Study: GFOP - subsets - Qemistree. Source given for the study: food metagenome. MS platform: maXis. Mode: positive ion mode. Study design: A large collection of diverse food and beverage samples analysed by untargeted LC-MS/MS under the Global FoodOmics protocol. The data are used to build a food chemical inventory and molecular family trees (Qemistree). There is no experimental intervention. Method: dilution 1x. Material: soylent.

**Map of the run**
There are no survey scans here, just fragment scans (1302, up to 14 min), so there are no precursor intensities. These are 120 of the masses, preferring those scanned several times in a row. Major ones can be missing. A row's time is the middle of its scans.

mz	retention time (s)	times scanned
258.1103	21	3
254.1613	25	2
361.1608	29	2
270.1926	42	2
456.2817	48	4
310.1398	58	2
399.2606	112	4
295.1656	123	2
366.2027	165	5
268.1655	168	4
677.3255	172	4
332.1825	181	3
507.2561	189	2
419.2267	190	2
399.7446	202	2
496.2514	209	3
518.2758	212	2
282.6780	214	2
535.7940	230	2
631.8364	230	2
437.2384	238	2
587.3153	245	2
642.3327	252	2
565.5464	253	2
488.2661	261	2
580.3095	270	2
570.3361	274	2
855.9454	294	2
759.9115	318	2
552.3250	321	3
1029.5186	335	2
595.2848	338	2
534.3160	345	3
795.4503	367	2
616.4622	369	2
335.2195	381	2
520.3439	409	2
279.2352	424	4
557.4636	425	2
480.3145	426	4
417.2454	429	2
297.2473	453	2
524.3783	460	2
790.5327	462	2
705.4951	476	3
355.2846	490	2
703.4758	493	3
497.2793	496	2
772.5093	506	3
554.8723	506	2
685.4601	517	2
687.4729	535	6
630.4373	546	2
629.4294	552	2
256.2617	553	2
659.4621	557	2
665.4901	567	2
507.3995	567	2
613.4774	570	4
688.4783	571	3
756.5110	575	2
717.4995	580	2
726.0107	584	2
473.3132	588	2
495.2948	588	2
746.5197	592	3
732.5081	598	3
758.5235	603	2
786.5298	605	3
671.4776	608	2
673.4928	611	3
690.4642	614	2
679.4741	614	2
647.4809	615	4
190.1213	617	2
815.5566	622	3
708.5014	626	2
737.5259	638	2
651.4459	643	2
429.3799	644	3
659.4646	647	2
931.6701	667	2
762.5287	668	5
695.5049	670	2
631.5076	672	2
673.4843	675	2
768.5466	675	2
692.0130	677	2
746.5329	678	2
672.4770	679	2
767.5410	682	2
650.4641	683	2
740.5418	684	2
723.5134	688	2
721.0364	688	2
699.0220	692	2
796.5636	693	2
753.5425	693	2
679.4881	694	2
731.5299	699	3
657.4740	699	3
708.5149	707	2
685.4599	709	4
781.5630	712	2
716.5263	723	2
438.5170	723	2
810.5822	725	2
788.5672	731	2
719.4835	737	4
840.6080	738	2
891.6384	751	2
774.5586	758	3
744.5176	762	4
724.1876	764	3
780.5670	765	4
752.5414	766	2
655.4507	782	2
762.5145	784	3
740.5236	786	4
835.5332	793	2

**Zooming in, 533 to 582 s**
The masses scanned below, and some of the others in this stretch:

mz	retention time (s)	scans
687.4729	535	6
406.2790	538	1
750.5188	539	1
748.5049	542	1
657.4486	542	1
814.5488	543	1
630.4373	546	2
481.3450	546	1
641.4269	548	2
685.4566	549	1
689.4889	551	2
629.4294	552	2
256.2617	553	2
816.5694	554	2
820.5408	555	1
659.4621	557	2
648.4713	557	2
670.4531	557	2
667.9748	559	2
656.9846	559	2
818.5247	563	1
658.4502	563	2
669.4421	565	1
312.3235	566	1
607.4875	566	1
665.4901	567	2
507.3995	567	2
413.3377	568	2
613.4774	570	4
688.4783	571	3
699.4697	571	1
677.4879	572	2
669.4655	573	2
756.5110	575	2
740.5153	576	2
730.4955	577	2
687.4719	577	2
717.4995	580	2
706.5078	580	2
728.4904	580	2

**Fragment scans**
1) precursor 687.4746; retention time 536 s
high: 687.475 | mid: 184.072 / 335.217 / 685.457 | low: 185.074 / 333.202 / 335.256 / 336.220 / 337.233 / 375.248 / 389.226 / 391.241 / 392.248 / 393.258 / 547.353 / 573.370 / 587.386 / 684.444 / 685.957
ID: Candidate ion formulas, none certain: C41H68O6P+ 0.09.

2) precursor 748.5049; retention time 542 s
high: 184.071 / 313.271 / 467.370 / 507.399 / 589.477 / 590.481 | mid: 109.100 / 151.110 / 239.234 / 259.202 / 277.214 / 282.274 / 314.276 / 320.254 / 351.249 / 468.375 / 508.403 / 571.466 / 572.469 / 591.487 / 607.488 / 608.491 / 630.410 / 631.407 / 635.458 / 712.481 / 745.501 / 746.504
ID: Mass differences fit C2H8NO4P to 607.488. Candidate ion formulas, none certain: C39H75NO10P+ 0.40.

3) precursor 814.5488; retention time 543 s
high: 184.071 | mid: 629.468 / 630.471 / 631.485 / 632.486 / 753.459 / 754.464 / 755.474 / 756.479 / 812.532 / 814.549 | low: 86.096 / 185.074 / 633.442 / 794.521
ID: Tentatively the lipid PC 36:4;O2 (C44H80NO10P, [M+H]+). Confidence 0.62.
Peaks: 184.071 C5H15NO4P+

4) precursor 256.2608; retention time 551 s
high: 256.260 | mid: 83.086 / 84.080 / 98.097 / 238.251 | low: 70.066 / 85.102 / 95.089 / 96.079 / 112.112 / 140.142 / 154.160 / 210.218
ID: Mass differences fit H2O to 238.251, C2H6O to 210.218. Candidate ion formulas, none certain: C16H34NO+ 0.87. The first would be C16H33NO as [M+H]+. Assuming C16H34NO+: assigned ions: 238.251 C16H32N+, 154.160 C10H20N+, 140.142 C9H18N+, 112.112 C7H14N+, 98.097 C6H12N+, 96.079 C6H10N+, 85.102 C6H13+, 84.080 C5H10N+, 83.086 C6H11+, 70.066 C4H8N+.

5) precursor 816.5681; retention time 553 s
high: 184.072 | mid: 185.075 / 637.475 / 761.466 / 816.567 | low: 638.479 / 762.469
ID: Tentative composition C44H83NO10P+. Confidence 0.81.
Peaks: 184.072 C5H15NO4P+; 816.567 C44H83NO10P+ precursor

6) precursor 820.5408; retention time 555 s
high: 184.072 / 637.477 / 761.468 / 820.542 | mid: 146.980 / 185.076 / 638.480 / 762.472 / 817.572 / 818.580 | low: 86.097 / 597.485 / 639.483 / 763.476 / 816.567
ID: The ion is C44H80NNaO9P+. Confidence 0.94. Likely class: Glycerophospholipids.
Peaks: 761.468 C41H71NaO9P+ (loss of C3H9N); 820.542 C44H80NNaO9P+ precursor

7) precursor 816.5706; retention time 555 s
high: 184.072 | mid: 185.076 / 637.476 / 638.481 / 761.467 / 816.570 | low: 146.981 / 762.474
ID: Tentative composition C44H83NO10P+. Confidence 0.81. Likely class: Glycerophospholipids.
Peaks: 184.072 C5H15NO4P+; 816.570 C44H83NO10P+ precursor

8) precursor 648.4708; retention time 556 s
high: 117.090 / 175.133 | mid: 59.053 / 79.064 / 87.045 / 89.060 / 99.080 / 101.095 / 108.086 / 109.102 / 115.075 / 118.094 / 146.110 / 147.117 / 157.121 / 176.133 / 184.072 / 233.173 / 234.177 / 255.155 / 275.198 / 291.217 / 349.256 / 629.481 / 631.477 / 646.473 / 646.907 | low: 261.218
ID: Fragments with one fitting formula: 109.102 C8H13+, 89.060 C4H9O2+, 87.045 C4H7O2+. Candidate ion formulas, none certain: C34H66NO10+ 0.15.

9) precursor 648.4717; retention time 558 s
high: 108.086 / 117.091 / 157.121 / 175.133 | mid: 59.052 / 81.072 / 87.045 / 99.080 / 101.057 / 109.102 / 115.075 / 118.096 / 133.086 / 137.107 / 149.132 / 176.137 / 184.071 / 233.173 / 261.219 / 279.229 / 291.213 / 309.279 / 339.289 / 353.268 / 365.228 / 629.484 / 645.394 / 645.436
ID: Fragments with one fitting formula: 109.102 C8H13+, 87.045 C4H7O2+, 81.072 C6H9+.

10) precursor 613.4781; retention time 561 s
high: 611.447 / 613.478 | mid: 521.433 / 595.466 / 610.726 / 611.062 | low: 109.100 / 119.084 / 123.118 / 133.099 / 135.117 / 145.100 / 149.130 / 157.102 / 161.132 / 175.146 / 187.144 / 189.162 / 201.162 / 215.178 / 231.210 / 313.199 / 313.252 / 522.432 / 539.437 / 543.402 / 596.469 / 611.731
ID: Tentative composition C39H65O5+. This scan alone may not settle the call.

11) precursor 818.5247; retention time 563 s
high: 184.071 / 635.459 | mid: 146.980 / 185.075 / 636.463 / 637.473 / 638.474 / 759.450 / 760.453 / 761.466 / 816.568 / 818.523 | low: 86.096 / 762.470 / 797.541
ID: Tentative composition C44H78NNaO9P+. Confidence 0.83.
Peaks: 759.450 C41H69NaO9P+ (loss of C3H9N); 761.466 C41H71NaO9P+ (loss of C3H7N); 818.523 C44H78NNaO9P+ precursor

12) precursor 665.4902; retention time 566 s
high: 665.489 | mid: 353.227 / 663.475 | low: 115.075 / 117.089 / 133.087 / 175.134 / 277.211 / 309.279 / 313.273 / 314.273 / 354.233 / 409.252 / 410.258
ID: Tentative composition C37H70NaO8+.

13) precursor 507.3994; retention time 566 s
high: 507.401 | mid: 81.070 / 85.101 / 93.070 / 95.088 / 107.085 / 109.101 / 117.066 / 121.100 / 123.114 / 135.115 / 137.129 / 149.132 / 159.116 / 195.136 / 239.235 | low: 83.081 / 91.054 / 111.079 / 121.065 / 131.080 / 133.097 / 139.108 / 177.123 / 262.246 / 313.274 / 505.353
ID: Fragments with one fitting formula: 131.080 C5H11N2O2+, 85.101 C6H13+, 81.070 C6H9+.

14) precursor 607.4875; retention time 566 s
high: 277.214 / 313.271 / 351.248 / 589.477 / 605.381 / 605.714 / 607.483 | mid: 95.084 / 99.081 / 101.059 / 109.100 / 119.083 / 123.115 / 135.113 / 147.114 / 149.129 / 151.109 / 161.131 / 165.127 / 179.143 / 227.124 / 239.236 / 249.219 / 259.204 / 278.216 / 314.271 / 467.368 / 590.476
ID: Mass differences fit H2O to 589.477.

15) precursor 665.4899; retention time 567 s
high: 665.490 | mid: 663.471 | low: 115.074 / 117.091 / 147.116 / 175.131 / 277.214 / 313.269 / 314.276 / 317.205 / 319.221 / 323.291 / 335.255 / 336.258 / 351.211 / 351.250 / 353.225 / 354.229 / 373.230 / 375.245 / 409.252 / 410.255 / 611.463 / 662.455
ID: Tentative composition C37H70NaO8+.

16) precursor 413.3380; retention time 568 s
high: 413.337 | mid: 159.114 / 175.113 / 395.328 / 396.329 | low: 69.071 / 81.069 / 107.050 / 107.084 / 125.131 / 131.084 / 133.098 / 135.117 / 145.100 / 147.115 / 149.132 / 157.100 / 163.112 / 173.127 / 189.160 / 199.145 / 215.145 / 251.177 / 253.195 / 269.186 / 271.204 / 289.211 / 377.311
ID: Likely formula C28H44O2 ([M+H]+, ion C28H45O2+). Confidence 0.83. Likely class: Steroids and steroid derivatives.
Peaks: 69.071 C5H9+; 81.069 C6H9+; 107.050 C7H7O+; 107.084 C8H11+; 135.117 C10H15+; 145.100 C11H13+; 147.115 C11H15+; 149.132 C11H17+; 157.100 C12H13+; 163.112 C11H15O+; 175.113 C12H15O+; 215.145 C15H19O+ (loss of C13H26O); 253.195 C19H25+ (loss of C9H20O2); 271.204 C19H27O+ (loss of C9H18O); 395.328 C28H43O+ (loss of H2O); 413.337 C28H45O2+ precursor

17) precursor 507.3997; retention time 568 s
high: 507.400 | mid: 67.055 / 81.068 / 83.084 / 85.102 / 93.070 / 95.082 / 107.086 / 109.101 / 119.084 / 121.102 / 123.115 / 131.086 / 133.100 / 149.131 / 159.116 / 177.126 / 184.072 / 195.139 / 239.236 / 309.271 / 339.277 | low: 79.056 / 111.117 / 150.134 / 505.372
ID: Fragments with one fitting formula: 121.102 C9H13+, 111.117 C8H15+, 85.102 C6H13+, 83.084 C6H11+, 79.056 C6H7+, 67.055 C5H7+. Candidate ion formulas, none certain: C31H55O5+ 0.11; C26H55N2O7+ 0.10.

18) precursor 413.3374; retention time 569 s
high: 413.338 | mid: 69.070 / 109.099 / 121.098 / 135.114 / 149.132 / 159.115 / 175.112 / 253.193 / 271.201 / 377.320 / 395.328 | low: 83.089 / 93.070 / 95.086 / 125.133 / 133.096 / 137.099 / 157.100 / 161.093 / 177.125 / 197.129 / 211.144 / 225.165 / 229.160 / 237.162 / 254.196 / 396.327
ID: Tentative composition C28H45O2+. Confidence 0.66.
Peaks: 69.070 C5H9+; 93.070 C7H9+; 95.086 C7H11+; 125.133 C9H17+; 149.132 C11H17+; 157.100 C12H13+; 175.112 C12H15O+; 225.165 C17H21+ (loss of C11H24O2); 229.160 C16H21O+ (loss of C12H24O); 253.193 C19H25+ (loss of C9H20O2); 377.320 C28H41+ (loss of 2 H2O); 395.328 C28H43O+ (loss of H2O); 413.338 C28H45O2+ precursor
Ranked candidates for C28H44O2 [M+H]+: 1alpha-hydroxyvitamin D2, C=C1C(=CC=C2CCCC3(C)C2CCC3C(C)C=CC(C)C(C)C)CC(O)CC1O 47%; none of these 53%

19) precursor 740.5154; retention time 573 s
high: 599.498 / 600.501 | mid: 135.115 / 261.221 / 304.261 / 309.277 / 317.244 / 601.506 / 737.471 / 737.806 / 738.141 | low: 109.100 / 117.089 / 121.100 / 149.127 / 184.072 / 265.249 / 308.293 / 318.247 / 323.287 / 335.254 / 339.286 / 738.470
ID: Likely formula C41H74NO8P ([M+H]+, ion C41H75NO8P+). Confidence 0.76.
Peaks: 261.221 C18H29O+; 309.277 C20H37O2+; 317.244 C21H33O2+

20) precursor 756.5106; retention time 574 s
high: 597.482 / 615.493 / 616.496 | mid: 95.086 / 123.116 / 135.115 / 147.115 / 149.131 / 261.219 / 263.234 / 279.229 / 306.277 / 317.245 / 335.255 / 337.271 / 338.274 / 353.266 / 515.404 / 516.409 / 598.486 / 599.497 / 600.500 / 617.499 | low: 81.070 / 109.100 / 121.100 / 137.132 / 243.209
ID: Likely formula C41H74NO9P ([M+H]+, ion C41H75NO9P+). Confidence 0.98.
Peaks: 81.070 C6H9+; 95.086 C7H11+; 109.100 C8H13+; 121.100 C9H13+; 123.116 C9H15+; 135.115 C10H15+; 137.132 C10H17+; 147.115 C11H15+; 149.131 C11H17+; 243.209 C18H27+; 261.219 C18H29O+; 263.234 C18H31O+; 279.229 C18H31O2+; 306.277 C20H36NO+; 317.245 C21H33O2+; 335.255 C21H35O3+; 337.271 C21H37O3+; 353.266 C21H37O4+

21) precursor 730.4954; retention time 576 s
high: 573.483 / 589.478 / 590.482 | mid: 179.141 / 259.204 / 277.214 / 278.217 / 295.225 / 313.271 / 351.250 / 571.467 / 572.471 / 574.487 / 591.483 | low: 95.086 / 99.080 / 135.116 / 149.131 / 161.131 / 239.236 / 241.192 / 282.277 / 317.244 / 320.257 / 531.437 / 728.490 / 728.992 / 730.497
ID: Likely formula C39H72NO9P ([M+H]+, ion C39H73NO9P+). Confidence 0.91.
Peaks: 179.141 C12H19O+; 239.236 C16H31O+; 259.204 C18H27O+; 277.214 C18H29O2+; 295.225 C18H31O3+; 313.271 C19H37O3+; 351.250 C21H35O4+

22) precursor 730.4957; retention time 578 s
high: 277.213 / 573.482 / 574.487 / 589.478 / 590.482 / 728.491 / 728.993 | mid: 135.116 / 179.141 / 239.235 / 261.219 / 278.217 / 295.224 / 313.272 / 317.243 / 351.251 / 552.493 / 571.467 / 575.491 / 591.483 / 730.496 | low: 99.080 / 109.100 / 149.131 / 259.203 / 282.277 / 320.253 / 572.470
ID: Likely formula C39H72NO9P ([M+H]+, ion C39H73NO9P+). Confidence 0.88. Likely class: Glycerophospholipids.
Peaks: 99.080 C6H11O+; 109.100 C8H13+; 135.116 C10H15+; 149.131 C11H17+; 179.141 C12H19O+; 239.235 C16H31O+; 261.219 C18H29O+; 277.213 C18H29O2+; 295.224 C18H31O3+; 313.272 C19H37O3+; 351.251 C21H35O4+; 730.496 C39H73NO9P+ precursor

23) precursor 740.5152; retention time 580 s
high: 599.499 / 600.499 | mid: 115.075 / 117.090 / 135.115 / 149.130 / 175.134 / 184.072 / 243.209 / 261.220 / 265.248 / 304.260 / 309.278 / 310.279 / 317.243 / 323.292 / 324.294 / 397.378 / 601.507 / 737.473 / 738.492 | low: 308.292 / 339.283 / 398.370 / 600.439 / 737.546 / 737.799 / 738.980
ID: Tentative composition C41H75NO8P+. Confidence 0.61.
Peaks: 115.075 C6H11O2+; 117.090 C6H13O2+; 135.115 C10H15+; 175.134 C9H19O3+; 184.072 C5H15NO4P+; 243.209 C18H27+; 261.220 C18H29O+; 308.292 C20H38NO+; 309.278 C20H37O2+; 323.292 C21H39O2+; 397.378 C29H49+; 600.439 C33H63NO6P+ (loss of C8H12O2); 600.499 C38H66NO4+ (loss of C3H9O4P)

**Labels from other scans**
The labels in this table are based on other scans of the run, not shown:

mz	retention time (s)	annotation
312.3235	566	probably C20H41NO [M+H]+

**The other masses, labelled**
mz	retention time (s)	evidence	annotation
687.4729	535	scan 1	unlabelled
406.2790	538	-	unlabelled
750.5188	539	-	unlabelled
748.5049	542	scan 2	unlabelled
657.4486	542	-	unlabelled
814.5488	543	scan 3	tentatively PC 36:4;O2, C44H80NO10P [M+H]+
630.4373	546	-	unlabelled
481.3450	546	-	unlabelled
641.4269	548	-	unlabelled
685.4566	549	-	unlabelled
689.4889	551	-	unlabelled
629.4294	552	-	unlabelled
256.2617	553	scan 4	unlabelled
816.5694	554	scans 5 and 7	tentatively C44H83NO10P+
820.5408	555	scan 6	C44H80NNaO9P+
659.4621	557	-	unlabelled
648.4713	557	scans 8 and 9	unlabelled
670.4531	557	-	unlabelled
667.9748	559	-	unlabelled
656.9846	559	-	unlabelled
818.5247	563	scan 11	tentatively C44H78NNaO9P+
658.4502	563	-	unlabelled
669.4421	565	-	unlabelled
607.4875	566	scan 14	unlabelled
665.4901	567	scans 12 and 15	tentatively C37H70NaO8+
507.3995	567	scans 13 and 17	unlabelled
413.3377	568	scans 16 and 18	probably C28H44O2 [M+H]+
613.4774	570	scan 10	tentatively C39H65O5+
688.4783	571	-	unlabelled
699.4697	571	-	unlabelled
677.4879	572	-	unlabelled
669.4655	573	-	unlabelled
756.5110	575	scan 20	probably C41H74NO9P [M+H]+
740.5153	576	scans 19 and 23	probably C41H74NO8P [M+H]+
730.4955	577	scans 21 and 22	probably C39H72NO9P [M+H]+
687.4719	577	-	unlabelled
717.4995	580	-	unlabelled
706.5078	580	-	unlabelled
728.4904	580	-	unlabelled